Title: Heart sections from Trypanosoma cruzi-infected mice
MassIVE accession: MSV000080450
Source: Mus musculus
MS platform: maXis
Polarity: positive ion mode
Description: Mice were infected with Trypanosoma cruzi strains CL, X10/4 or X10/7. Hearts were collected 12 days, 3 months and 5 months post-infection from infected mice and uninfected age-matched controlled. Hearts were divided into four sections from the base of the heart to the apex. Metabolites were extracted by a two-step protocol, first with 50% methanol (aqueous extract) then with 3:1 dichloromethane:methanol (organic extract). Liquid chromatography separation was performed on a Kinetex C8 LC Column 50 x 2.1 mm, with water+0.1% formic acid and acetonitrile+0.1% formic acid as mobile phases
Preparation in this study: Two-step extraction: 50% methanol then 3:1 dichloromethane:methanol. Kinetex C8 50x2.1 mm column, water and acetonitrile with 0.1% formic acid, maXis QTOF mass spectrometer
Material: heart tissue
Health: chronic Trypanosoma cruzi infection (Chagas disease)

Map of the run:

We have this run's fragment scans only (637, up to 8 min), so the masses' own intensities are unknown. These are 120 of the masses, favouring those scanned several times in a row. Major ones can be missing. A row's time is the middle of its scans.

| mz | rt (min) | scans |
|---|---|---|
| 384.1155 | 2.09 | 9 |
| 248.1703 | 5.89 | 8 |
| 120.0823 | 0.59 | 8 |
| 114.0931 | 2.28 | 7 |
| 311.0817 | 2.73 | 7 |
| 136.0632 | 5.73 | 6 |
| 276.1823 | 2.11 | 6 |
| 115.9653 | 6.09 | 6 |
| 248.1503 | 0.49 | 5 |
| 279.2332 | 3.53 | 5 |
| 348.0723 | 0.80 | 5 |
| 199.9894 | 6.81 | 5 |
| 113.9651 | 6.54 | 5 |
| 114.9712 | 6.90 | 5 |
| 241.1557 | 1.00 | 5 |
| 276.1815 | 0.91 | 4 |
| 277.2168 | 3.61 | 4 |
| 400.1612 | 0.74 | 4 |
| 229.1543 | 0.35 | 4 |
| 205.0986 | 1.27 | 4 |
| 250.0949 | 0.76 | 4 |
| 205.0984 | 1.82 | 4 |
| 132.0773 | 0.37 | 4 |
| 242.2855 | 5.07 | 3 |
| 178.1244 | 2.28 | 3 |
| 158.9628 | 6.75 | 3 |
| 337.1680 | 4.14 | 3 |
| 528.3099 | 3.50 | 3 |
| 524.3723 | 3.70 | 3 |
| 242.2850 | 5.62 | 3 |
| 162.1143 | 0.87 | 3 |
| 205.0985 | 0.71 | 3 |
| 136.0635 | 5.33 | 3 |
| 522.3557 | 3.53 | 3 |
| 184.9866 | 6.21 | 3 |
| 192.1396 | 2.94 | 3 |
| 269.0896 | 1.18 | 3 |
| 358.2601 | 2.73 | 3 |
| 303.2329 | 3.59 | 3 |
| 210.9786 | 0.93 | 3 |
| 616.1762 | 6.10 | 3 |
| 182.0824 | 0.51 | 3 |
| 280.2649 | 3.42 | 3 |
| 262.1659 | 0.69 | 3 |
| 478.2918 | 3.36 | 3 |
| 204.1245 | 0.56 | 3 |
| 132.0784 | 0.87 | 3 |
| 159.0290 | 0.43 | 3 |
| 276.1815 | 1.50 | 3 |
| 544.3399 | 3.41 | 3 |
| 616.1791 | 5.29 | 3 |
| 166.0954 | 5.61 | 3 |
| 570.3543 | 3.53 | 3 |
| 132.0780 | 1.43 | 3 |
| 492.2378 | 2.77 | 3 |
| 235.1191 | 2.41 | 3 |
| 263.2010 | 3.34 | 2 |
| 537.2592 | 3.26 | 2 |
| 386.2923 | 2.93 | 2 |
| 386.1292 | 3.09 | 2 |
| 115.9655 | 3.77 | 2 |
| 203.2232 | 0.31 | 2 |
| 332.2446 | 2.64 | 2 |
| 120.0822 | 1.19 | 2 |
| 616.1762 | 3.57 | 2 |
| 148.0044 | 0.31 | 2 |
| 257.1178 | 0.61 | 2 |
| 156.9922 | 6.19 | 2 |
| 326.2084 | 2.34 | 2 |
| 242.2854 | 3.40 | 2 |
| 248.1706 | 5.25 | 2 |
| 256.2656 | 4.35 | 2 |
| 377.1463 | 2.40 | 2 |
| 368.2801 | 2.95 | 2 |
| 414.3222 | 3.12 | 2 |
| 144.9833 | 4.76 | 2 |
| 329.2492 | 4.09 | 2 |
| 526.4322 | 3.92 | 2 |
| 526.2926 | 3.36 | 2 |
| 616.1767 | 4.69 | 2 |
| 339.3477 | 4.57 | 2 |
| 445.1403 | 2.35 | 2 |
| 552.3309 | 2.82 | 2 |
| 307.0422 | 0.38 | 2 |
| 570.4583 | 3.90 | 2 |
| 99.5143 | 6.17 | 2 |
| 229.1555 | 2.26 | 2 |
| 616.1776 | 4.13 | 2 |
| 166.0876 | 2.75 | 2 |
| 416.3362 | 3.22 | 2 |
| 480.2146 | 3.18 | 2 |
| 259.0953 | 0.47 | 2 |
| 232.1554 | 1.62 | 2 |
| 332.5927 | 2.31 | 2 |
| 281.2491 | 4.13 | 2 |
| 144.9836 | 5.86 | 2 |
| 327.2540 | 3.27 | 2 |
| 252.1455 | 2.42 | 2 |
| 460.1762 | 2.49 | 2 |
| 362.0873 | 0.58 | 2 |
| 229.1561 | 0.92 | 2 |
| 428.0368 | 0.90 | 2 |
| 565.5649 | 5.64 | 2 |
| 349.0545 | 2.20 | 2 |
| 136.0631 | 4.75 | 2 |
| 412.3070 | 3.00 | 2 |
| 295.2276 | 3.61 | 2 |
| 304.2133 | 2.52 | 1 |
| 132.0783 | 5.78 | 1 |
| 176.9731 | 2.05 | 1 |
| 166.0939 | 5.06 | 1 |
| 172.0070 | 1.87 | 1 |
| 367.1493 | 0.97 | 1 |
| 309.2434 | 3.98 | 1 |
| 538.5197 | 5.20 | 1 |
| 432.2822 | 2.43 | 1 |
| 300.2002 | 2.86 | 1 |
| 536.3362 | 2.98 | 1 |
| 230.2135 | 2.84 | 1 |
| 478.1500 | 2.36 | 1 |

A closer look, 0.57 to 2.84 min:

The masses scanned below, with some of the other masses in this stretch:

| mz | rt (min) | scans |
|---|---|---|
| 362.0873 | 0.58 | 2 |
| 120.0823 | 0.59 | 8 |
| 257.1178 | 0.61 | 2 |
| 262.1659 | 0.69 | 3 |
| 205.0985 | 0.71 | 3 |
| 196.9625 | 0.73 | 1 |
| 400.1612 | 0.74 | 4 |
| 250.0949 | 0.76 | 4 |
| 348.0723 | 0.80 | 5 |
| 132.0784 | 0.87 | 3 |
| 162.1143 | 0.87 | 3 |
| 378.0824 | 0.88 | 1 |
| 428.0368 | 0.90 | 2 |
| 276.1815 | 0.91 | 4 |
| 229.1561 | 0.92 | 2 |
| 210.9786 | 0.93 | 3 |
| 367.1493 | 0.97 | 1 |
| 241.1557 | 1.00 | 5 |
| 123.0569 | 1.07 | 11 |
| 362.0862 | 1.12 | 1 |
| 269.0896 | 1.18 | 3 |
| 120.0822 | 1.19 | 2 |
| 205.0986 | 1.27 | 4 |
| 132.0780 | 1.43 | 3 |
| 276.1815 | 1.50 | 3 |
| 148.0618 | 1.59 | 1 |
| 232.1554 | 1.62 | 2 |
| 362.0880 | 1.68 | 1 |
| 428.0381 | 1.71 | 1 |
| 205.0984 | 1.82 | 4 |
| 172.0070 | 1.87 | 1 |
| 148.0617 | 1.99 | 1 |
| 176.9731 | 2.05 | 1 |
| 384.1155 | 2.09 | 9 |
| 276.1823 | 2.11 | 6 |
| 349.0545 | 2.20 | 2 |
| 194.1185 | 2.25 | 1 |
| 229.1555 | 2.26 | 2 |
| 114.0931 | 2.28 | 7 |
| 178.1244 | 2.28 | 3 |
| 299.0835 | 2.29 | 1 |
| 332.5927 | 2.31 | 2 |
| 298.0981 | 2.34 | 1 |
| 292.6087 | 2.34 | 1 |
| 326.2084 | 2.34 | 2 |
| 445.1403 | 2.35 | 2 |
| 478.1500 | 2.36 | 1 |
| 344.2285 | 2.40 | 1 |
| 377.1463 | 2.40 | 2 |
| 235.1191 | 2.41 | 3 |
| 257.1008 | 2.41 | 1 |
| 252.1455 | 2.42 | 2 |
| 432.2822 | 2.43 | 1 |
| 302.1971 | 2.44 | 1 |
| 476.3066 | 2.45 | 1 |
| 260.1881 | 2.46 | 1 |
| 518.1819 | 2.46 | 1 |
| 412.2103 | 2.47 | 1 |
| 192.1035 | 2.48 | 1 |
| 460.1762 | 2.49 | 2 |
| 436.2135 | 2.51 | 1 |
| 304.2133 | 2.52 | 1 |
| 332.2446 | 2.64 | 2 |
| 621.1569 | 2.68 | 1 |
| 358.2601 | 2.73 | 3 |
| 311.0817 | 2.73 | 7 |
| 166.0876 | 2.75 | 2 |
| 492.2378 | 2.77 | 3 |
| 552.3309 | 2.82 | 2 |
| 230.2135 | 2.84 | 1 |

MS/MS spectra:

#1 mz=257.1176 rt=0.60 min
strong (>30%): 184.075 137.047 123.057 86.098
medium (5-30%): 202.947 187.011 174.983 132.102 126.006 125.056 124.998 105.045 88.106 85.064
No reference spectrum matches. Formula: undetermined. Small ions: 86.098 C5H12N+.

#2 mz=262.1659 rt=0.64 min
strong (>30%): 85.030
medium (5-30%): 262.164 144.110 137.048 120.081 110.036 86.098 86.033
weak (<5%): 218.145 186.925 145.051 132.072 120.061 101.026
Best ion formula, uncertain: C12H24NO5+.
Peak formulas, by exact mass:
  85.030 C4H5O2+ (C8H19NO3 lost)
  86.098 C5H12N+ (C7H12O5 lost)
  101.026 C4H5O3+ (C8H19NO2 lost)
  120.081 C8H10N+
  145.051 C6H9O4+ (C6H15NO lost)

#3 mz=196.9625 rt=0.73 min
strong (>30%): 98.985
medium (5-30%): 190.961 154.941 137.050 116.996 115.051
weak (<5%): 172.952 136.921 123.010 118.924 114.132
Reads as inorganic or metal-containing ion.

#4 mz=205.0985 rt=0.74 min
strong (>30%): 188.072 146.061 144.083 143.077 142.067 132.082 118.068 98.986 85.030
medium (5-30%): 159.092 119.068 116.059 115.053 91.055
[M+H]+ of C11H12N2O2; best candidate, uncertain: Tryptophan, NC(Cc1c[nH]c2ccccc12)C(=O)O.
Candidates for C11H12N2O2 [M+H]+, with the chance of each:
  Tryptophan, NC(Cc1c[nH]c2ccccc12)C(=O)O 68%
  none of these 32%
Peak formulas, by exact mass:
  85.030 C4H5O2+ (C7H8N2 lost)
  91.055 C7H7+ (C4H6N2O2 lost)
  132.082 C9H10N+ (C2H3NO2 lost)
  142.067 C10H8N+ (CH5NO2 lost)
  144.083 C10H10N+ (CH3NO2 lost)
  146.061 C9H8NO+ (C2H5NO lost)
  159.092 C10H11N2+ (CH2O2 lost)
  188.072 C11H10NO2+ (NH3 lost)

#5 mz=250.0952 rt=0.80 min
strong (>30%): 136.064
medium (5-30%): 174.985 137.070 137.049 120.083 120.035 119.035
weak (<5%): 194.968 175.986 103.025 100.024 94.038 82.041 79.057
Best ion formula, uncertain: C10H12N5O3+.
Peak formulas, by exact mass:
  119.035 C5H3N4+ (C5H9NO3 lost)
  120.083 C8H10N+ (C2H2N4O3 lost)
  136.064 C5H6N5+ (C5H6O3 lost)

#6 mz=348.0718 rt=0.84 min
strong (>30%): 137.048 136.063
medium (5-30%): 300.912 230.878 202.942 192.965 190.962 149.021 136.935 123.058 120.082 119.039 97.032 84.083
Likely adenosine 5'-monophosphate, Nc1ncnc2c1ncn2C1OC(COP(=O)(O)O)C(O)C1O or a close isomer (C10H14N5O7P, [M+H]+).
Candidates for C10H14N5O7P [M+H]+, with the chance of each:
  adenosine 5'-monophosphate, Nc1ncnc2c1ncn2C1OC(COP(=O)(O)O)C(O)C1O 28%
  2'-Adenylic acid, Nc1ncnc2c1ncn2C1OC(CO)C(O)C1OP(=O)(O)O 8%
  N=c1ncn(C2OC(COP(=O)(O)O)C(O)C2O)c2nc[nH]c12 6%
  3'-AMP, Nc1ncnc2c1ncn2C1OC(CO)C(OP(=O)(O)O)C1O 3%
  Alpha-adenosine monophosphate, Nc1ncnc2ncn(C3OC(COP(=O)(O)O)C(O)C3O)c12 3%
  none of these 52%
Peak formulas, by exact mass:
  84.083 C5H10N+
  120.082 C8H10N+

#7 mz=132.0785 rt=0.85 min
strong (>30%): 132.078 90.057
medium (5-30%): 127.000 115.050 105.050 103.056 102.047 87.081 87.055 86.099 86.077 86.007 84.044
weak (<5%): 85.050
[M+H]+ of C4H9N3O2, probably Creatine, CN(CC(=O)O)C(=N)N.
Candidates for C4H9N3O2 [M+H]+, with the chance of each:
  Creatine, CN(CC(=O)O)C(=N)N 82%
  2-carbamimidamidopropanoic acid, CC(NC(=N)N)C(=O)O 3%
  none of these 15%
Peak formulas, by exact mass:
  87.055 C3H7N2O+ (CH3NO lost)
  90.057 C3H8NO2+ (CH2N2 lost)
  115.050 C4H7N2O2+ (NH3 lost)
  132.078 C4H10N3O2+ precursor

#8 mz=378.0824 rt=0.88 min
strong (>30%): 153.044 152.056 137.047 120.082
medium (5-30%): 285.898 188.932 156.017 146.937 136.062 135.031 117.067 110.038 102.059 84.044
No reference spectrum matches. Formula: undetermined. Small ions: 120.082 C8H10N+. Possible markers: 120.082 (phenylalanine immonium).

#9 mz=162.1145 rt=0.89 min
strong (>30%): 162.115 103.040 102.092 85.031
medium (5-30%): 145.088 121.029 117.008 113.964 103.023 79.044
Ion formula C7H16NO3+; adduct and structure open.
Peak formulas, by exact mass:
  102.092 C5H12NO+ (C2H4O2 lost)
  103.040 C4H7O3+ (C3H9N lost)
  145.088 C7H13O3+ (NH3 lost)
  162.115 C7H16NO3+ precursor

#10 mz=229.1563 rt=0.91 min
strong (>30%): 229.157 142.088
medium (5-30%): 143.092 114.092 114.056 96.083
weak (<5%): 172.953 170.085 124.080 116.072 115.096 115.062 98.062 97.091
[M]+ of C11H21N2O3; best candidate, uncertain: Tmap, CC(C(=O)N1CCCC1C(=O)[O-])[N+](C)(C)C.
Candidates, with the chance of each:
  Tmap, CC(C(=O)N1CCCC1C(=O)[O-])[N+](C)(C)C as [M]+ 68%
  C[N+](C)(C)CCC(=O)N1CCCC1C(=O)O as [M]+ (in silico) 3%
  none of these 29%
Peak formulas, by exact mass:
  96.083 C6H10N+ (C5H11NO3 lost)
  98.062 C5H8NO+ (C6H13NO2 lost)
  114.056 C5H8NO2+ (C6H13NO lost)
  114.092 C6H12NO+ (C5H9NO2 lost)
  142.088 C7H12NO2+ (C4H9NO lost)
  229.157 C11H21N2O3+ precursor

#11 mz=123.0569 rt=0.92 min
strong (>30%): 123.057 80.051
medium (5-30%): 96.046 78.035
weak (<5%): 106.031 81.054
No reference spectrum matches. Formula: undetermined. Mass differences fit HCN to 96.046, HNCO to 80.051, CH3NO to 78.035. Small ions: 80.051 C5H6N+, 78.035 C5H4N+.

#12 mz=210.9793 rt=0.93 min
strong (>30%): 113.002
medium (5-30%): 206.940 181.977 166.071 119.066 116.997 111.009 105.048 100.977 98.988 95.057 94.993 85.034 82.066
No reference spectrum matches. Formula: undetermined. Mass differences fit H3PO4 to 113.002.

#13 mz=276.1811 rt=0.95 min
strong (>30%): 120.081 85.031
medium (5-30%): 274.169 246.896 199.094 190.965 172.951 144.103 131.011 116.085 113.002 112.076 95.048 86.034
Best ion formula, uncertain: C13H26NO5+. A better scan would help confirm this. Some main peaks are unassigned, so the spectrum may be mixed.

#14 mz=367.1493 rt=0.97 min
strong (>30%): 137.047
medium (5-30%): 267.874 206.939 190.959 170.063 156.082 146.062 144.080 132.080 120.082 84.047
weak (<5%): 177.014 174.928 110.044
Best ion formula, uncertain: C17H23N2O7+. This spectrum alone may not be enough to confirm it.
Peak formulas, by exact mass:
  84.047 C4H6NO+
  120.082 C8H10N+
  137.047 C4H9O5+
  146.062 C9H8NO+
  156.082 C11H10N+
  170.063 C11H8NO+ (C6H15NO6 lost)

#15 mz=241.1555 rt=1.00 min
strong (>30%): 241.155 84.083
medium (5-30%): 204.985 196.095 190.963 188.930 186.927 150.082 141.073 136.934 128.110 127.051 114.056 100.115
Best ion formula, uncertain: C12H21N2O3+. A better scan would help confirm this.

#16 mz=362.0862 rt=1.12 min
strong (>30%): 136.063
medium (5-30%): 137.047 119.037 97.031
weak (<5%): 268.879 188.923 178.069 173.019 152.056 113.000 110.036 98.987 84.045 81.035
Ion C11H17N5O7P+, likely [M+H]+ of C11H16N5O7P; structure open.
Peak formulas, by exact mass:
  81.035 C5H5O+
  84.045 C4H6NO+
  97.031 C5H5O2+

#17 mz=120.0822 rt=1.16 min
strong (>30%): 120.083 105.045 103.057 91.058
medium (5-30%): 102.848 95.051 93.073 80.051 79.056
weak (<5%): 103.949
Best ion formula, uncertain: C8H10N+. A better scan would help confirm this.

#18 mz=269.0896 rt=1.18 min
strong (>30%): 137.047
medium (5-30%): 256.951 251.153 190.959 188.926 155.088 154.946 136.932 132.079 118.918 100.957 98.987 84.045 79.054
Ion C10H13N4O5+, likely [M+H]+ of C10H12N4O5; structure open.
Candidates for C10H12N4O5 [M+H]+, with the chance of each:
  Allopurinol riboside, OCC1OC(n2ncc3c(O)ncnc32)C(O)C1O 38%
  Inosine, O=c1nc[nH]c2c1ncn2C1OC(CO)C(O)C1O 13%
  none of these 49%
Peak formulas, by exact mass:
  79.054 C6H7+ (C4H6N4O5 lost)
  84.045 C4H6NO+ (C6H7N3O4 lost)
  137.047 C5H5N4O+ (C5H8O4 lost)

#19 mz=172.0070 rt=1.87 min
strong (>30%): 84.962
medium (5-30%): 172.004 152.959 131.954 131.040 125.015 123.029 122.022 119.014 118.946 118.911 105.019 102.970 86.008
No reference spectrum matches. Formula: undetermined. Mass differences fit C3H2O3 to 86.008.

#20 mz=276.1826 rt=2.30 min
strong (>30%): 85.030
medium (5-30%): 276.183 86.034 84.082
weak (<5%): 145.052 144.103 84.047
Probably CAR 6:0;O, C13H25NO5, as [M+H]+.
Peak formulas, by exact mass:
  84.082 C5H10N+ (C8H16O5 lost)
  85.030 C4H5O2+ (C9H21NO3 lost)
  276.183 C13H26NO5+ precursor

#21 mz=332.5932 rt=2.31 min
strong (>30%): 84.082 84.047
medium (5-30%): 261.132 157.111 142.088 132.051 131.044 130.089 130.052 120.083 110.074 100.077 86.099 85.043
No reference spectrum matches. Formula: undetermined. Small ions: 130.089 C6H12NO2+, 120.083 C8H10N+, 86.099 C5H12N+, 84.082 C5H10N+, 84.047 C4H6NO+. Possible markers: 84.082 (lysine or pipecolate immonium), 84.047 (glutamate or glutamine fragment).

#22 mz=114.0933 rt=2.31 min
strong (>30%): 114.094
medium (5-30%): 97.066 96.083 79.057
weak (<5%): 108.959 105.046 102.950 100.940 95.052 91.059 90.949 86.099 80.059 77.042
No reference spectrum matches. Formula: undetermined. Mass differences fit H2O to 96.083, CO to 86.099, H2O + NH3 to 79.057. Small ions: 96.083 C6H10N+.

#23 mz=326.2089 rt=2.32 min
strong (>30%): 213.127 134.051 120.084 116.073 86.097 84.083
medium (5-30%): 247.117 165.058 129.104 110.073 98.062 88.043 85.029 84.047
Best ion formula, uncertain: C16H28N3O4+.
Candidates for C16H27N3O4 [M+H]+, with the chance of each:
  Ile-Pro-Pro, CCC(C)C(N)C(=O)N1CCCC1C(=O)N1CCCC1C(=O)O 34%
  Leu-Pro-Pro, CC(C)CC(N)C(=O)N1CCCC1C(=O)N1CCCC1C(=O)O 11%
  none of these 55%
Peak formulas, by exact mass:
  84.083 C5H10N+
  85.029 C4H5O2+
  86.097 C5H12N+
  98.062 C5H8NO+
  110.073 C5H8N3+
  116.073 C5H10NO2+
  129.104 C6H13N2O+ (C10H15NO3 lost)
  213.127 C10H17N2O3+ (C6H11NO lost)

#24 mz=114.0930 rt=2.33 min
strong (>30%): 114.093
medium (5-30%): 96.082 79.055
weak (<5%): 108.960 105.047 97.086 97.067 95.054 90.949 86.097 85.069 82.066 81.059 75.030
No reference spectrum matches. Formula: undetermined. Mass differences fit NH3 to 97.067, H2O to 96.082, H2O + NH3 to 79.055. Small ions: 96.082 C6H10N+, 86.097 C5H12N+, 82.066 C5H8N+.

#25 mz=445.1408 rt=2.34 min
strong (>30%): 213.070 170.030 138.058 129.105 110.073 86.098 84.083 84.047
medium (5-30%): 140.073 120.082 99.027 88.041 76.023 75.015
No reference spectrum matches. Formula: undetermined. Small ions: 129.105 C6H13N2O+, 120.082 C8H10N+, 88.041 C3H6NO2+, 86.098 C5H12N+, 84.083 C5H10N+, 84.047 C4H6NO+. Possible markers: 120.082 (phenylalanine immonium), 86.098 (leucine or isoleucine immonium), 84.083 (lysine or pipecolate immonium).

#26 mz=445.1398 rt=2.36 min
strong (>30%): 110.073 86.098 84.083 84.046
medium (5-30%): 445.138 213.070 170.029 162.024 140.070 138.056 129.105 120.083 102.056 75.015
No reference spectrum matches. Formula: undetermined. Small ions: 120.083 C8H10N+, 102.056 C4H8NO2+, 86.098 C5H12N+, 84.083 C5H10N+, 84.046 C4H6NO+. Possible markers: 120.083 (phenylalanine immonium), 86.098 (leucine or isoleucine immonium), 84.083 (lysine or pipecolate immonium).

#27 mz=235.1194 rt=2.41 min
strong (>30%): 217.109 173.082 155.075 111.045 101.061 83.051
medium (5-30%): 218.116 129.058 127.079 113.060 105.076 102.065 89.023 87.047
[M+H]+ of C10H18O6; best candidate, uncertain: bis(2-hydroxyethyl) hexanedioate, O=C(CCCCC(=O)OCCO)OCCO.
Candidates for C10H18O6 [M+H]+, with the chance of each:
  bis(2-hydroxyethyl) hexanedioate, O=C(CCCCC(=O)OCCO)OCCO 68%
  none of these 32%
Peak formulas, by exact mass:
  83.051 C5H7O+ (C5H12O5 lost)
  89.023 C3H5O3+ (C7H14O3 lost)
  101.061 C5H9O2+ (C5H10O4 lost)
  111.045 C6H7O2+
  113.060 C6H9O2+ (C4H10O4 lost)
  173.082 C8H13O4+ (C2H6O2 lost)
  217.109 C10H17O5+ (H2O lost)

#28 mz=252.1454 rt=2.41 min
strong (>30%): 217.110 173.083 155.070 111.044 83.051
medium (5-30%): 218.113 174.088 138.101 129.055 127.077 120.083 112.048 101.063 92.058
Appears at about the same time as scan 27, and the two masses fit one molecule, C10H18O6, as [M+H]+ there and [M+NH4]+ here. The ion is then C10H22NO6+.
Peak formulas, by exact mass:
  83.051 C5H7O+
  111.044 C6H7O2+
  127.077 C7H11O2+
  129.055 C6H9O3+
  155.070 C8H11O3+
  173.083 C8H13O4+
  217.110 C10H17O5+ (H2O + NH3 lost)

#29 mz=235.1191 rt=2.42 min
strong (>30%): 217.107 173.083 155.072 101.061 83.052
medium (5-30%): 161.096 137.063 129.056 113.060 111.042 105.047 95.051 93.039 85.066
Best ion formula, uncertain: C10H19O6+.
Peak formulas, by exact mass:
  85.066 C5H9O+ (C5H10O5 lost)
  95.051 C6H7O+
  101.061 C5H9O2+ (C5H10O4 lost)
  113.060 C6H9O2+ (C4H10O4 lost)
  129.056 C6H9O3+ (C4H10O3 lost)
  155.072 C8H11O3+
  173.083 C8H13O4+ (C2H6O2 lost)
  217.107 C10H17O5+ (H2O lost)

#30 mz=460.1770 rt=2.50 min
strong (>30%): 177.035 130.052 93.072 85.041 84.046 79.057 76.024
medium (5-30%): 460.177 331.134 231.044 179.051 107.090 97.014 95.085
Best ion formula, uncertain: C19H30N3O8S+.
Candidates for C19H29N3O8S [M+H]+, with the chance of each:
  CCC=CC=CC(CC(=O)O)SCC(NC(=O)CCC(N)C(=O)O)C(=O)NCC(=O)O (in silico) 10%
  none of these 90%
Peak formulas, by exact mass:
  79.057 C6H7+
  84.046 C4H6NO+
  85.041 C3H5N2O+
  93.072 C7H9+
  95.085 C7H11+
  130.052 C5H8NO3+
  460.177 C19H30N3O8S+ precursor

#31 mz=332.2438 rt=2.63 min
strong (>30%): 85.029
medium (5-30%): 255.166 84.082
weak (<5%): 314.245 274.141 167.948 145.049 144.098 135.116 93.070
Best ion formula, uncertain: C17H34NO5+. A better scan would help confirm this.
Peak formulas, by exact mass:
  84.082 C5H10N+
  85.029 C4H5O2+
  93.070 C7H9+

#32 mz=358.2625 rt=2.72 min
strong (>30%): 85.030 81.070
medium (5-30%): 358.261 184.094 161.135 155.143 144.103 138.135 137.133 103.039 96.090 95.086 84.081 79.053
Ion C19H36NO5+, likely [M+H]+ of C19H35NO5; structure open.
Peak formulas, by exact mass:
  81.070 C6H9+
  84.081 C5H10N+
  85.030 C4H5O2+
  95.086 C7H11+
  103.039 C4H7O3+
  137.133 C10H17+
  144.103 C7H14NO2+
  161.135 C12H17+
  358.261 C19H36NO5+ precursor

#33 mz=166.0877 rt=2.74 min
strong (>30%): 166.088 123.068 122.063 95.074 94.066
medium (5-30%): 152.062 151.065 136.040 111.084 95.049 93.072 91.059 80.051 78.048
Ion C9H12NO2+, likely [M+H]+ of C9H11NO2; structure open. A better scan would help confirm this.
Peak formulas, by exact mass:
  80.051 C5H6N+ (C4H6O2 lost)
  93.072 C7H9+ (C2H3NO2 lost)
  94.066 C6H8N+ (C3H4O2 lost)
  95.049 C6H7O+ (C3H5NO lost)
  122.063 C7H8NO+ (C2H4O lost)
  136.040 C7H6NO2+ (C2H6 lost)
  166.088 C9H12NO2+ precursor

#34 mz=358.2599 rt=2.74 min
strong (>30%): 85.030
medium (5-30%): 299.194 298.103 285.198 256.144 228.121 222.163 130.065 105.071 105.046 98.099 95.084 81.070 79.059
A weak lead: CAR 12:1;O, C19H35NO5, [M+H]+. A better scan would help confirm this.
Peak formulas, by exact mass:
  81.070 C6H9+
  85.030 C4H5O2+
  98.099 C6H12N+
  105.071 C8H9+

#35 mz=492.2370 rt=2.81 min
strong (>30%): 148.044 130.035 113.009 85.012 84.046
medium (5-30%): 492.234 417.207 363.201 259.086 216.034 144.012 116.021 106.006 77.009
Ion C21H38N3O8S+, likely [M+H]+ of C21H37N3O8S; structure open. A better scan would help confirm this.
Candidates for C21H37N3O8S [M+H]+, with the chance of each:
  CCCCCCCCOC(=O)CCSCC(NC(=O)CCC(N)C(=O)O)C(=O)NCC(=O)O (in silico) 12%
  CCCCC(CC)COC(=O)CCSCC(NC(=O)CCC(N)C(=O)O)C(=O)NCC(=O)O (in silico) 3%
  none of these 85%
Peak formulas, by exact mass:
  84.046 C4H6NO+
  85.012 C4H5S+
  106.006 C4N3O+
  130.035 C5H8NOS+
  144.012 C5H6NO2S+
  148.044 C5H10NO2S+
  216.034 C8H10NO4S+
  417.207 C19H33N2O6S+ (C2H5NO2 lost)

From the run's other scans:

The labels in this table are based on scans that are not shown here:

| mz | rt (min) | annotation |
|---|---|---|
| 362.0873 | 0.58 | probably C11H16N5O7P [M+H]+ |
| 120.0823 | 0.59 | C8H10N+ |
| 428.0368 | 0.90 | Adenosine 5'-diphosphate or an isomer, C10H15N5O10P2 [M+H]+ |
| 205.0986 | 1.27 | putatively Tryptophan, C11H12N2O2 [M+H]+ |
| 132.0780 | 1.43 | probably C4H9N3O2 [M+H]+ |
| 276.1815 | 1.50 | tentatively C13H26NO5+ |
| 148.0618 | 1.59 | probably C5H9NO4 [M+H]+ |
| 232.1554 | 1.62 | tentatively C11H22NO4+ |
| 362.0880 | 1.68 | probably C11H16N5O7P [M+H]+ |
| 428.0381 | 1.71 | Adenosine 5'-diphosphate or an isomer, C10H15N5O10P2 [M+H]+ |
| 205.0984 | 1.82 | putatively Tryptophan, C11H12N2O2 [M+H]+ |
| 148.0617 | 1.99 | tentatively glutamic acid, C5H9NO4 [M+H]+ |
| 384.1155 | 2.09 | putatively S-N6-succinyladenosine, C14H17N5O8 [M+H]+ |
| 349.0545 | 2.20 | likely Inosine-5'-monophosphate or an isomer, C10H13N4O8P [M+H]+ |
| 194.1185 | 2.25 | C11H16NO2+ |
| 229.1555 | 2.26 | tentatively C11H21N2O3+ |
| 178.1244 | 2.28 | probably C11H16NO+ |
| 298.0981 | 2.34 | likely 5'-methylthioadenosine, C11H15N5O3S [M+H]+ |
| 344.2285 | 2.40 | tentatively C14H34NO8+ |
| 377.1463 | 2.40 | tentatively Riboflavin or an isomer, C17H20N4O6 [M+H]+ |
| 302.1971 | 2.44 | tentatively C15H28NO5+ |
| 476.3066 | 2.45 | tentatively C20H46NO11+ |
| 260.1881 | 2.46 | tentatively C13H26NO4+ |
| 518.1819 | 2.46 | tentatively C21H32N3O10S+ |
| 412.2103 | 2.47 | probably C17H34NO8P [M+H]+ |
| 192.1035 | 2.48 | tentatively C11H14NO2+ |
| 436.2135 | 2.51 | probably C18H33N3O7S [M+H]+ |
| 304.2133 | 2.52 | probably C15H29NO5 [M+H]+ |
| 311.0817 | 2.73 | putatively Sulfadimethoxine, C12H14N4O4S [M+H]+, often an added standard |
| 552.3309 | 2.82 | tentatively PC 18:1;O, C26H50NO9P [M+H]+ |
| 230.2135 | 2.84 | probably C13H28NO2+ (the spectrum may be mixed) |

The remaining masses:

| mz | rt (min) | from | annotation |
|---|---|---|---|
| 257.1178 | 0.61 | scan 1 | not assigned |
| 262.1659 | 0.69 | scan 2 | tentatively C12H24NO5+ |
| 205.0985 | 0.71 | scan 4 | tentatively Tryptophan, C11H12N2O2 [M+H]+ |
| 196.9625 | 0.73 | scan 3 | probably an inorganic or metal-containing ion |
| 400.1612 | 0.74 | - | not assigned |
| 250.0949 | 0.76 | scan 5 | tentatively C10H12N5O3+ |
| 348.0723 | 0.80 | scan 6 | likely adenosine 5'-monophosphate or an isomer, C10H14N5O7P [M+H]+ |
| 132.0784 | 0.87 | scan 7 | likely Creatine, C4H9N3O2 [M+H]+ |
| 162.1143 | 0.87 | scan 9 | C7H16NO3+ |
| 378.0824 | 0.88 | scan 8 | not assigned |
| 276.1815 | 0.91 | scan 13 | tentatively C13H26NO5+ (the spectrum may be mixed) |
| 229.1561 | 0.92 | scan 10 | tentatively Tmap, C11H21N2O3 [M]+ |
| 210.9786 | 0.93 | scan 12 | not assigned |
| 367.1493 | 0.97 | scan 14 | tentatively C17H23N2O7+ |
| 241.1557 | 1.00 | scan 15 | tentatively C12H21N2O3+ |
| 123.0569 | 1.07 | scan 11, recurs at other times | not assigned (perhaps background, or a peak's tail) |
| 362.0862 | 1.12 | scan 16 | probably C11H16N5O7P [M+H]+ |
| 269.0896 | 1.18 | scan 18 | probably C10H12N4O5 [M+H]+ |
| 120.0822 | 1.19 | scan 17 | tentatively C8H10N+ |
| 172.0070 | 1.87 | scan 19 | not assigned |
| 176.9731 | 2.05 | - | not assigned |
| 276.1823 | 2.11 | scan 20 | likely CAR 6:0;O, C13H25NO5 [M+H]+ |
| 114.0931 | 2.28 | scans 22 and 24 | not assigned |
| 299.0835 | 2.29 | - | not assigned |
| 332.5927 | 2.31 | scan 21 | not assigned |
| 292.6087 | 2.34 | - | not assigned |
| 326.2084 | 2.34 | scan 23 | tentatively C16H28N3O4+ |
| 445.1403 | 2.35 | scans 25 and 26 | not assigned |
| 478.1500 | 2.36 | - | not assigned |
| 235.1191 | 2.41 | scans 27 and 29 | tentatively bis(2-hydroxyethyl) hexanedioate, C10H18O6 [M+H]+, usually a lab contaminant |
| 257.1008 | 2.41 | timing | probably [M+Na]+ of the molecule that gives 235.1191 (tentatively bis(2-hydroxyethyl) hexanedioate), usually a lab contaminant |
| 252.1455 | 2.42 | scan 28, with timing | probably [M+NH4]+ of the molecule that gives 235.1191 (tentatively bis(2-hydroxyethyl) hexanedioate), usually a lab contaminant |
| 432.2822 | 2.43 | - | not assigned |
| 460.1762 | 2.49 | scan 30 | tentatively C19H30N3O8S+ |
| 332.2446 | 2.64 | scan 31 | tentatively C17H34NO5+ |
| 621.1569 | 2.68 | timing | probably [2M+H]+ of the molecule that gives 311.0817 (putatively Sulfadimethoxine), often an added standard |
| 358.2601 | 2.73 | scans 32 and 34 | tentatively CAR 12:1;O, C19H35NO5 [M+H]+ |
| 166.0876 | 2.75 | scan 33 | probably C9H11NO2 [M+H]+ |
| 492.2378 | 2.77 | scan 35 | probably C21H37N3O8S [M+H]+ |

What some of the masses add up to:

- At 2.41 min, 3 masses probably come from one molecule, tentatively bis(2-hydroxyethyl) hexanedioate (C10H18O6), usually a lab contaminant: 235.1191 [M+H]+, 257.1008 [M+Na]+ and 252.1455 [M+NH4]+.
- At 2.73 min, 2 masses probably come from one molecule, putatively Sulfadimethoxine (C12H14N4O4S), often an added standard: 311.0817 [M+H]+ and 621.1569 [2M+H]+.